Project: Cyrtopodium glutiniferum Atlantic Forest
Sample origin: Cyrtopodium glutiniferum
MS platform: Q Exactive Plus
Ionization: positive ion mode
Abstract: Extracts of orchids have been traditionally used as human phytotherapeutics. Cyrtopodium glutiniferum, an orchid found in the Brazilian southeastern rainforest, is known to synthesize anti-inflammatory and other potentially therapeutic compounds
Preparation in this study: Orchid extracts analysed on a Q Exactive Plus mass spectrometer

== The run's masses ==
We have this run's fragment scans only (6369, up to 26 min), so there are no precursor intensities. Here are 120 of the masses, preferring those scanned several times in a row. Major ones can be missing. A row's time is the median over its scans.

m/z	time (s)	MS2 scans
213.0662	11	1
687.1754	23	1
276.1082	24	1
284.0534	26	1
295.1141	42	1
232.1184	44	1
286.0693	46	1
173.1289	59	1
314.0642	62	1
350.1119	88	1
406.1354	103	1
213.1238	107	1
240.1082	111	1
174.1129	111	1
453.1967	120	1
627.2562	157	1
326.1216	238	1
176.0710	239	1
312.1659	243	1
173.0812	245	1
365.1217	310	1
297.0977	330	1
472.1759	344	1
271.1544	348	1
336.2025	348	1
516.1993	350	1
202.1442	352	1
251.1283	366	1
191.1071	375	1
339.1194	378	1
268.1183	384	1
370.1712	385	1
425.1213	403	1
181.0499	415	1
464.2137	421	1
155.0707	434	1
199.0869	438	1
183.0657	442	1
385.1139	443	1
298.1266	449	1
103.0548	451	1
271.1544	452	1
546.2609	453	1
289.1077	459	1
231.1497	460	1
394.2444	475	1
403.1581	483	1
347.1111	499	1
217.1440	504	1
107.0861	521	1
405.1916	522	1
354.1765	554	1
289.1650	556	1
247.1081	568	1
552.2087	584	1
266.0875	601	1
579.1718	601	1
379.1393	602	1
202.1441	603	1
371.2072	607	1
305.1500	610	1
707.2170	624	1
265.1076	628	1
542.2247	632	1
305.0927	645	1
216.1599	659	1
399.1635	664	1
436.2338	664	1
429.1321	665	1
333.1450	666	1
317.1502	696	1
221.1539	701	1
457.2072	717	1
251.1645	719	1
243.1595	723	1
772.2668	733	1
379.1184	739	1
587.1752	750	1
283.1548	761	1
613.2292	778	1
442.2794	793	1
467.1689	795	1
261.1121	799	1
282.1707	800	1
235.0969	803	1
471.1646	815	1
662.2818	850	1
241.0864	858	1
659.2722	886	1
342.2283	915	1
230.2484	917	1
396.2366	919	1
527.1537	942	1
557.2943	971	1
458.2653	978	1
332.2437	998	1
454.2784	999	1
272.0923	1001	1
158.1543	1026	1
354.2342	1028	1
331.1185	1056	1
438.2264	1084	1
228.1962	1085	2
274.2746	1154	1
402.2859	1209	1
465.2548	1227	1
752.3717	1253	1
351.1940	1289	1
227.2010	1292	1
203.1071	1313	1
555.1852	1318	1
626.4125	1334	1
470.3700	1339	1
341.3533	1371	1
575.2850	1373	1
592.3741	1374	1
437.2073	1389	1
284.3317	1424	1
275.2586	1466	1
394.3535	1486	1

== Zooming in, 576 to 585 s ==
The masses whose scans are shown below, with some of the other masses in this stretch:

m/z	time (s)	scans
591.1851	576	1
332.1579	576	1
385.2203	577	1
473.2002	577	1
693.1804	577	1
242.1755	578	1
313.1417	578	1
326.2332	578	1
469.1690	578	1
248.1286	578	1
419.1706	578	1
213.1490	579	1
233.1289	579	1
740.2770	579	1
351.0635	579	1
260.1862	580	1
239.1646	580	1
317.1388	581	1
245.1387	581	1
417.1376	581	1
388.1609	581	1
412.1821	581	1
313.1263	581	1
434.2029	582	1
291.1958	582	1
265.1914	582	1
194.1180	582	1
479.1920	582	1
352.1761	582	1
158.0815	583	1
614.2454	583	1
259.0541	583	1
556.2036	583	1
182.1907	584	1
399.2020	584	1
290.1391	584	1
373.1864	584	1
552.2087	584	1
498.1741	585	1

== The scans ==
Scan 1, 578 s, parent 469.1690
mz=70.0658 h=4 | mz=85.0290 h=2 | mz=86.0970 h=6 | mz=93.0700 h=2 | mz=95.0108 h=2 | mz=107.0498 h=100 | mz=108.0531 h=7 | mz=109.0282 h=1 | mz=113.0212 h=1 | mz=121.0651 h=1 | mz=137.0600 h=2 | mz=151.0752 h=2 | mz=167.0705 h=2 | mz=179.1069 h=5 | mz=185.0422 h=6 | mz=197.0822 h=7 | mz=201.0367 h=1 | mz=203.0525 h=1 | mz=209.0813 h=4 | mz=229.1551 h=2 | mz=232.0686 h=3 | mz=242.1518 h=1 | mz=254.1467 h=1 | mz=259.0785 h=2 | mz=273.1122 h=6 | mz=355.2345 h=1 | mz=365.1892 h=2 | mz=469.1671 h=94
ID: By mass alone: 107.0498 C7H7O+, 86.0970 C5H12N+. No confident formula. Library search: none.

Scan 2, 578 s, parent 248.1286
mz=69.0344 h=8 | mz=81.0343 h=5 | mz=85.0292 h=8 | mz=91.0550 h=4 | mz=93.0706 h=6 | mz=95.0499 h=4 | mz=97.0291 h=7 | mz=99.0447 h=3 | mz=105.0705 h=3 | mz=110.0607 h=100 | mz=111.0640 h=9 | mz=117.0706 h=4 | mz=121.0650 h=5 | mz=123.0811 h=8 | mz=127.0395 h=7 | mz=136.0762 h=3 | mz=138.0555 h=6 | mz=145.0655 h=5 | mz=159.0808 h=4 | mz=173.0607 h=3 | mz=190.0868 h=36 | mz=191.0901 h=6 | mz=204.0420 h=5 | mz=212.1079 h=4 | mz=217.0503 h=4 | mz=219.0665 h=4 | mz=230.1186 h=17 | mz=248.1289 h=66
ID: Ion formula C14H18NO3+; adduct and structure open.

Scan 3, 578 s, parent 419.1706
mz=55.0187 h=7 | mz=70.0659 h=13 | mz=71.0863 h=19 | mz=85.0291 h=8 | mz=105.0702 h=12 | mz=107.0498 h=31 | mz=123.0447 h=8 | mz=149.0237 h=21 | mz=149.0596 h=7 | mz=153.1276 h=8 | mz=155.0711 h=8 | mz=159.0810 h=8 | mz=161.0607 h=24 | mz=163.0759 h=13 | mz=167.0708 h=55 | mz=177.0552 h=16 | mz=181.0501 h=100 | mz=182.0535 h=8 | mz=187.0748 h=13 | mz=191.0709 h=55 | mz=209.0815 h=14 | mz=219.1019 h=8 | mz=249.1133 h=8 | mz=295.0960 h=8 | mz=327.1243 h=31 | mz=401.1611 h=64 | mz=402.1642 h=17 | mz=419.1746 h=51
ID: Formula C22H26O8 ([M+H]+), rings plus double bonds: 10. No structure assigned.

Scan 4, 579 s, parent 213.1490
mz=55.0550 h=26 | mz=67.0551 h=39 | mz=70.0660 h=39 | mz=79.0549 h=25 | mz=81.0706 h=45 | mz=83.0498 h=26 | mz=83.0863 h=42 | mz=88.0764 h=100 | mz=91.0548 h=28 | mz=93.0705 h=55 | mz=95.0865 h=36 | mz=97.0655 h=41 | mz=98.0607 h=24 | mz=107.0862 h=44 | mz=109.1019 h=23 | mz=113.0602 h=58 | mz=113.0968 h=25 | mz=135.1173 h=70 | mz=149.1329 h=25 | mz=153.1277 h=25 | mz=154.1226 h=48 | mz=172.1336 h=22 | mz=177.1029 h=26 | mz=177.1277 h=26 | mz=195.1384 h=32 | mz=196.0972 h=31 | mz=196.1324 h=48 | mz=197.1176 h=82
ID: Precursor loses H2O to 195.1384, 2 H2O to 177.1277, C2H4O2 to 153.1277, CH2O2 + H2O to 149.1329. By mass alone: 135.1173 C10H15+, 113.0602 C6H9O2+, 107.0862 C8H11+, 93.0705 C7H9+, 81.0706 C6H9+. No confident formula. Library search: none.

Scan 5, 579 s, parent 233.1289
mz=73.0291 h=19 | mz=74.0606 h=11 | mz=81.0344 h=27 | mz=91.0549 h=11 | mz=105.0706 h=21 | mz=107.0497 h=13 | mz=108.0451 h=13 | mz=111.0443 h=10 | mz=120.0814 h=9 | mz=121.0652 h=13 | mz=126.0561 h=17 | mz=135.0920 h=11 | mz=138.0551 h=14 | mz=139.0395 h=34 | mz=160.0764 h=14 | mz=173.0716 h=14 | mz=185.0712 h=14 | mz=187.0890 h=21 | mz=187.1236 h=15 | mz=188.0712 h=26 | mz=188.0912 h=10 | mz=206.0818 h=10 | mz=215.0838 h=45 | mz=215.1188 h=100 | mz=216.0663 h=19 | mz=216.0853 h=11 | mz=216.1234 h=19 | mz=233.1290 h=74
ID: Precursor loses H2O to 215.1188, C2H7N to 188.0712, CH2O2 to 187.1236. Tentative composition C13H17N2O2+.

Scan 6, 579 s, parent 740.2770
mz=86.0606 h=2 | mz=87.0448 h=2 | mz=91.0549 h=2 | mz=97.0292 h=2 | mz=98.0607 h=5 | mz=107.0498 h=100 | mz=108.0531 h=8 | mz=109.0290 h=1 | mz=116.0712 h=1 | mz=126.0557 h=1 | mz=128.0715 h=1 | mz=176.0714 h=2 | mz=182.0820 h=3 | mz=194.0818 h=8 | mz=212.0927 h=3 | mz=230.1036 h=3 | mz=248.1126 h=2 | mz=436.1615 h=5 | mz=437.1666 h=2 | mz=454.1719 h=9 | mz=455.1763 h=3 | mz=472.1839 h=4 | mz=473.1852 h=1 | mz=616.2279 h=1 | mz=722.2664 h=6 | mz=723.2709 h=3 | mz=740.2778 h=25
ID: Tentative composition C34H46NO17+.

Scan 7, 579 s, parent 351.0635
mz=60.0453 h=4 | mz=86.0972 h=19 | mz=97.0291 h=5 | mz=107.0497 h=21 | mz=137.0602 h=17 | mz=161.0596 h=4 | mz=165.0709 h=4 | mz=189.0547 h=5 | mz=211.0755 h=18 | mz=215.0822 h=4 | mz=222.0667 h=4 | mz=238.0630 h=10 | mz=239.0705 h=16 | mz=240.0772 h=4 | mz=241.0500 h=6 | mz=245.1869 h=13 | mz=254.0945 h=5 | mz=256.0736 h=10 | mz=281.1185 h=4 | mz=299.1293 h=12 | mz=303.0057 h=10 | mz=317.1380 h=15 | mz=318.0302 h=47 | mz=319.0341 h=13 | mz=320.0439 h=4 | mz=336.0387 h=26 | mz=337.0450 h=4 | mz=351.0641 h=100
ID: By mass alone: 165.0709 C13H9+, 107.0497 C7H7O+, 97.0291 C5H5O2+, 86.0972 C5H12N+. No confident formula. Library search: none.

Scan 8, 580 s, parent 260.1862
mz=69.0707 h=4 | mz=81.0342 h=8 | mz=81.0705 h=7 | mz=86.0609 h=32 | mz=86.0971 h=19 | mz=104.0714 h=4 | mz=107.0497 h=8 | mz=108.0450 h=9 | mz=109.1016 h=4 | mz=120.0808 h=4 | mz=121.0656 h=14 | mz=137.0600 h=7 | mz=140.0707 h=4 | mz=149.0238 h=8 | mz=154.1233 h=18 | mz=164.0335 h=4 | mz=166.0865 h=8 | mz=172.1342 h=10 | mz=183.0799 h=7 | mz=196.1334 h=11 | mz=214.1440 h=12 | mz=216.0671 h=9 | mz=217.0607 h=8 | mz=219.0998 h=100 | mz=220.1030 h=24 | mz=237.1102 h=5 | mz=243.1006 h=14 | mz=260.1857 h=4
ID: Precursor loses C2H6O to 214.1440. Tentative composition C13H26NO4+. Much of the strong signal is not assigned to this ion.

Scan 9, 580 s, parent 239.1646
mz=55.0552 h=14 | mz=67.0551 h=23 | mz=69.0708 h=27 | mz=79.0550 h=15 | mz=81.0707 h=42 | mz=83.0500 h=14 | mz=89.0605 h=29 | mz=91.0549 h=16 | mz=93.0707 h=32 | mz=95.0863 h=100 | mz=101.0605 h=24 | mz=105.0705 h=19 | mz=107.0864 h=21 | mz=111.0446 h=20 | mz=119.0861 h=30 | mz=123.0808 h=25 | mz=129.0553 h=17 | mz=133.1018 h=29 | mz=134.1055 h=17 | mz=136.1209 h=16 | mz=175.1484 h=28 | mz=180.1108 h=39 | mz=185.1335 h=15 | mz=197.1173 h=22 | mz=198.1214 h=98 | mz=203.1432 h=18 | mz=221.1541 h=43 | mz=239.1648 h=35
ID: Precursor loses H2O to 221.1541, 2 H2O to 203.1432, C3H6 to 197.1173, CH2O2 + H2O to 175.1484. C14H23O3+; most likely C14H22O3 as [M+H]+. No structure assigned.

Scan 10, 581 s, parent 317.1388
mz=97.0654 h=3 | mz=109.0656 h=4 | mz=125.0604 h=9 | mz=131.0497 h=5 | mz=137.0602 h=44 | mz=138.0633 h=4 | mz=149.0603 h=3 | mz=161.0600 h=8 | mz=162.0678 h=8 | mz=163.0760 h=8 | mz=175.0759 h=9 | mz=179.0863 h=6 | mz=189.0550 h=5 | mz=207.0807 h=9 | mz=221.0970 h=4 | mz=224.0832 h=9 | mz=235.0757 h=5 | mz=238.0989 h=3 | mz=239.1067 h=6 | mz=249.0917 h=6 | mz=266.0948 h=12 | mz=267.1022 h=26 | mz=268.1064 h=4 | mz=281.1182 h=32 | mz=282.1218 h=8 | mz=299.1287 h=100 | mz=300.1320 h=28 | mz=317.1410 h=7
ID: C18H21O5+; most likely C18H20O5 as [M+H]+. No structure assigned.

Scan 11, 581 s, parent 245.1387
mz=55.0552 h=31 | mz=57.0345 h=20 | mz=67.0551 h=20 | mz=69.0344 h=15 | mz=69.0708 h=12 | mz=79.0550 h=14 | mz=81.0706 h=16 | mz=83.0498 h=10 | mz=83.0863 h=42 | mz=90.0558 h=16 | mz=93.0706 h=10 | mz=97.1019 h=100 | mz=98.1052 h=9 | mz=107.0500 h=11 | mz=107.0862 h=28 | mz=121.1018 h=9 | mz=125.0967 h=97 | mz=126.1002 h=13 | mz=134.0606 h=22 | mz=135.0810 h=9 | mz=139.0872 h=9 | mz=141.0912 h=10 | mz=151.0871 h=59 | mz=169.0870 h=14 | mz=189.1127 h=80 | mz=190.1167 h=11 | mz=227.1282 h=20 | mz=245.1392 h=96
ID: Ion formula C12H21O5+; adduct and structure open.

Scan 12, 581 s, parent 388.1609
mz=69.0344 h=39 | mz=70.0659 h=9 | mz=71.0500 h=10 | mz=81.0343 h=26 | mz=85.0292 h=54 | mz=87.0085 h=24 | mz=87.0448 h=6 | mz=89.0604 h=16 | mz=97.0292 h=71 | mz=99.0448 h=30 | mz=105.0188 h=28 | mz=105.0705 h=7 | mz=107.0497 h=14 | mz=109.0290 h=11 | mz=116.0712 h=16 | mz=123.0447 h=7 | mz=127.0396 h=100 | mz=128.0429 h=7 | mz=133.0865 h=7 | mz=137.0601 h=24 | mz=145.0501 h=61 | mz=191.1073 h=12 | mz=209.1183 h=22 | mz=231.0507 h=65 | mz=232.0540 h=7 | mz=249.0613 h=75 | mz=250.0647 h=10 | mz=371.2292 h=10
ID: C17H26NO9+; most likely C17H22O9 as [M+NH4]+. No structure assigned.
Ranked candidates for C17H22O9 [M+NH4]+:
  O=C(O)CC(=O)OCC1OC(OCCc2ccccc2)C(O)C(O)C1O (in silico) (19%)
  not listed (81%)

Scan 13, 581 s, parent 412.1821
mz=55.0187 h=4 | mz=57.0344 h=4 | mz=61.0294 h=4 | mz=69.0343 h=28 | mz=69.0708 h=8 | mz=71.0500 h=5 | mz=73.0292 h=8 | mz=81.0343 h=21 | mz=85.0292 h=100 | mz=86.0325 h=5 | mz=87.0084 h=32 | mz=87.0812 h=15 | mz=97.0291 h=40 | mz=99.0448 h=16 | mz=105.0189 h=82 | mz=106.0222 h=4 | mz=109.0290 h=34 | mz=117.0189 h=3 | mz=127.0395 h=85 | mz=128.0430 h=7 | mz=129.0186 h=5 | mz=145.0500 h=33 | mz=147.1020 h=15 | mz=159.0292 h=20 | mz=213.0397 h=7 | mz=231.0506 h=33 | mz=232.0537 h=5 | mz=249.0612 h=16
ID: C16H30NO11+; most likely C16H26O11 as [M+NH4]+. No structure assigned.

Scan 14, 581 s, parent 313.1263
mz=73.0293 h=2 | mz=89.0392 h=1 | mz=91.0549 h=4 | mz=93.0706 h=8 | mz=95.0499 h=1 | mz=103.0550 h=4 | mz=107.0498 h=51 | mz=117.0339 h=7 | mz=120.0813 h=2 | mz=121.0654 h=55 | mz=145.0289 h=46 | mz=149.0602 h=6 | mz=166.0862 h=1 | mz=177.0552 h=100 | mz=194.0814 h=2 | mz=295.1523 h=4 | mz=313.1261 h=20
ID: Tentative composition C13H22NaO7+. This ion alone may not settle the call.

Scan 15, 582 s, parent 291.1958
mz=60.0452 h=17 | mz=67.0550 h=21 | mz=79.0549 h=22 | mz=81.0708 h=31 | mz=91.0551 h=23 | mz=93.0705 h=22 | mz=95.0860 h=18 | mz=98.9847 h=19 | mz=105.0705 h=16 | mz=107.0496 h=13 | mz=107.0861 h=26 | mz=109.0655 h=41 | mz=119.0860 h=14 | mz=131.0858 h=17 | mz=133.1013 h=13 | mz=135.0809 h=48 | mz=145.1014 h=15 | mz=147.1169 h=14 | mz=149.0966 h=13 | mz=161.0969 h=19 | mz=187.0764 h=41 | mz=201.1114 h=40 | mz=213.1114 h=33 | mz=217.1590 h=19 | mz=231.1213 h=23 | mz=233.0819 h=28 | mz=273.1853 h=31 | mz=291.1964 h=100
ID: Precursor loses H2O to 273.1853. Tentative composition C18H27O3+.

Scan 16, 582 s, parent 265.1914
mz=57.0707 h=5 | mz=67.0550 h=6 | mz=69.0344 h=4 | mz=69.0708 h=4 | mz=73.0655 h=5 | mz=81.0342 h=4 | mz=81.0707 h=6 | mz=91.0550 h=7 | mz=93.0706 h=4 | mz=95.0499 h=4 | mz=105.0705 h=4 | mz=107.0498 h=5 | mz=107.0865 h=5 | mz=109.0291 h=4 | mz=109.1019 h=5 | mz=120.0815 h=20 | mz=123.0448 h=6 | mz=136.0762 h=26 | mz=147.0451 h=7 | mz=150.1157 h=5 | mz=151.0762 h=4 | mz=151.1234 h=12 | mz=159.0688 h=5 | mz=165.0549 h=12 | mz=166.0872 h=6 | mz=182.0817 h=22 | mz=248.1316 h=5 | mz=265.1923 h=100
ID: By mass alone: 151.1234 C9H15N2+, 136.0762 C8H10NO+, 123.0448 C7H7O2+, 120.0815 C8H10N+, 91.0550 C7H7+. No confident formula. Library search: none.

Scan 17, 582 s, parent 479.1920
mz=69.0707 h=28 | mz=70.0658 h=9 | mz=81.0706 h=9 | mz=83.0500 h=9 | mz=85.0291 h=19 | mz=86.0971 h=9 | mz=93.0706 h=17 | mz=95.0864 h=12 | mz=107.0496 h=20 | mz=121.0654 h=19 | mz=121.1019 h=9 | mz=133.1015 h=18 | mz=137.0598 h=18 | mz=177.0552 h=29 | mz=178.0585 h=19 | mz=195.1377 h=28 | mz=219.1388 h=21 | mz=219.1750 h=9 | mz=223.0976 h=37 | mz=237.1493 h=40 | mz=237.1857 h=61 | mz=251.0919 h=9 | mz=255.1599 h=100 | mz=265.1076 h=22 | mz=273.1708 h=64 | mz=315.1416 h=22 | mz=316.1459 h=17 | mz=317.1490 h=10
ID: Tentative composition C24H31O10+.

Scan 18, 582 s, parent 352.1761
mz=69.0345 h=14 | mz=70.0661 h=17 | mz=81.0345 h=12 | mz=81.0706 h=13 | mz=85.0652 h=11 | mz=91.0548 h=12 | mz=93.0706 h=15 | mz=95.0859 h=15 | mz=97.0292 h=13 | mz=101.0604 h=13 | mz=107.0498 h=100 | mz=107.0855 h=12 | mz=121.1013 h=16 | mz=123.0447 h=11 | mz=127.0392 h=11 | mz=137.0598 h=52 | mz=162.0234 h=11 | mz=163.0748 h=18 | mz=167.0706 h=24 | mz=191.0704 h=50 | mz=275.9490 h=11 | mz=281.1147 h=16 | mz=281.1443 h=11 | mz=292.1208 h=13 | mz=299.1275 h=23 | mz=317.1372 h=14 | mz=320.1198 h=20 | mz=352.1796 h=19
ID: Tentative composition C18H26NO6+.

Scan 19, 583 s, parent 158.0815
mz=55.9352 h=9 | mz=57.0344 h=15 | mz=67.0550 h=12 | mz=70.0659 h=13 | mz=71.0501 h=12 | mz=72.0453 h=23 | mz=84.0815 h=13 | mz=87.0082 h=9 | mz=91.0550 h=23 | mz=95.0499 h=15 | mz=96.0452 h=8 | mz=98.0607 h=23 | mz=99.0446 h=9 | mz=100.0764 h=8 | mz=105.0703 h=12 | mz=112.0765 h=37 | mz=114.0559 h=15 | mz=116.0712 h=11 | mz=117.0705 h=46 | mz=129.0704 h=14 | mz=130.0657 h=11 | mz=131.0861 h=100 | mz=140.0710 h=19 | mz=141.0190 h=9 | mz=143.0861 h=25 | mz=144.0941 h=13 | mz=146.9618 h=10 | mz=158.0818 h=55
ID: Precursor loses H2O to 140.0710, CH2O2 to 112.0765, C2H4O2 to 98.0607, C2H2O3 to 84.0815. C7H12NO3+; most likely C7H11NO3 as [M+H]+. No structure assigned.

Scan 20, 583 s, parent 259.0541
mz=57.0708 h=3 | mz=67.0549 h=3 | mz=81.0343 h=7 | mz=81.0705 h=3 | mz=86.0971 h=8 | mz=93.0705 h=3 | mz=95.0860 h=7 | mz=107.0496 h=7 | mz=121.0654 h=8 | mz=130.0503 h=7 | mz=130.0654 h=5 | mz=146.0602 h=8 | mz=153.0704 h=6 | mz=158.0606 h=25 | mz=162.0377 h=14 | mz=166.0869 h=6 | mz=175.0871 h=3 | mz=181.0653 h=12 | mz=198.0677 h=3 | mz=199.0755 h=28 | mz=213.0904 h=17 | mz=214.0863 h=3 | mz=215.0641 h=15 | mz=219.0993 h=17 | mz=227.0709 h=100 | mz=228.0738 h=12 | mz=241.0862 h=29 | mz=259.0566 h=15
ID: Precursor loses CO2 to 215.0641. By mass alone: 158.0606 C10H8NO+, 130.0503 C5H8NO3+, 121.0654 C8H9O+, 107.0496 C7H7O+, 81.0343 C5H5O+. No confident formula. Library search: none.

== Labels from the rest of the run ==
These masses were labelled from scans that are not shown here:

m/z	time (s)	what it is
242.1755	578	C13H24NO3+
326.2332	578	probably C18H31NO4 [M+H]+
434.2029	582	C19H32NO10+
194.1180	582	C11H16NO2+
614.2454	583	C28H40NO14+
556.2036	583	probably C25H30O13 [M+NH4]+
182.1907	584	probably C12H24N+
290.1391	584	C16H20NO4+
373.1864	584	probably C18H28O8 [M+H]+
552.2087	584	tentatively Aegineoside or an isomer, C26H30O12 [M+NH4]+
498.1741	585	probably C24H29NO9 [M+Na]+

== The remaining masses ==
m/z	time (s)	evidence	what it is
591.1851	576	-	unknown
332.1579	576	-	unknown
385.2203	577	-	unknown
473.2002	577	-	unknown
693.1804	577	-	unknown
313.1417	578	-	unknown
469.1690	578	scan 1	unknown
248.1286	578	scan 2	C14H18NO3+
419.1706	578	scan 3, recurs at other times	probably C22H26O8 [M+H]+ (perhaps background, or a peak's tail)
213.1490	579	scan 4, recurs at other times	unknown (perhaps background, or a peak's tail)
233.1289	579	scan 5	tentatively C13H17N2O2+
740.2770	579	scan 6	tentatively C34H46NO17+
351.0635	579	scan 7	unknown
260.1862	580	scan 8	tentatively C13H26NO4+ (the spectrum may be mixed)
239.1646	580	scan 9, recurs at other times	probably C14H22O3 [M+H]+ (perhaps background, or a peak's tail)
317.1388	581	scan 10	probably C18H20O5 [M+H]+
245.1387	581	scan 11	C12H21O5+
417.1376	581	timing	probably [M+Na]+ of the molecule that gives 412.1821 (C16H26O11)
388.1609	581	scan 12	probably C17H22O9 [M+NH4]+
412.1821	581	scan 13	probably C16H26O11 [M+NH4]+
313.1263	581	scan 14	tentatively C13H22NaO7+
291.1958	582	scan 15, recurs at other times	tentatively C18H27O3+ (perhaps background, or a peak's tail)
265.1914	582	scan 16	unknown
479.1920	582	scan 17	tentatively C24H31O10+
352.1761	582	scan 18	tentatively C18H26NO6+
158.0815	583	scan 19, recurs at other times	probably C7H11NO3 [M+H]+ (perhaps background, or a peak's tail)
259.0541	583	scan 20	unknown
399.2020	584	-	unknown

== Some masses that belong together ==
- At 581 s, 2 masses probably come from one molecule, C16H26O11: 412.1821 [M+NH4]+ and 417.1376 [M+Na]+.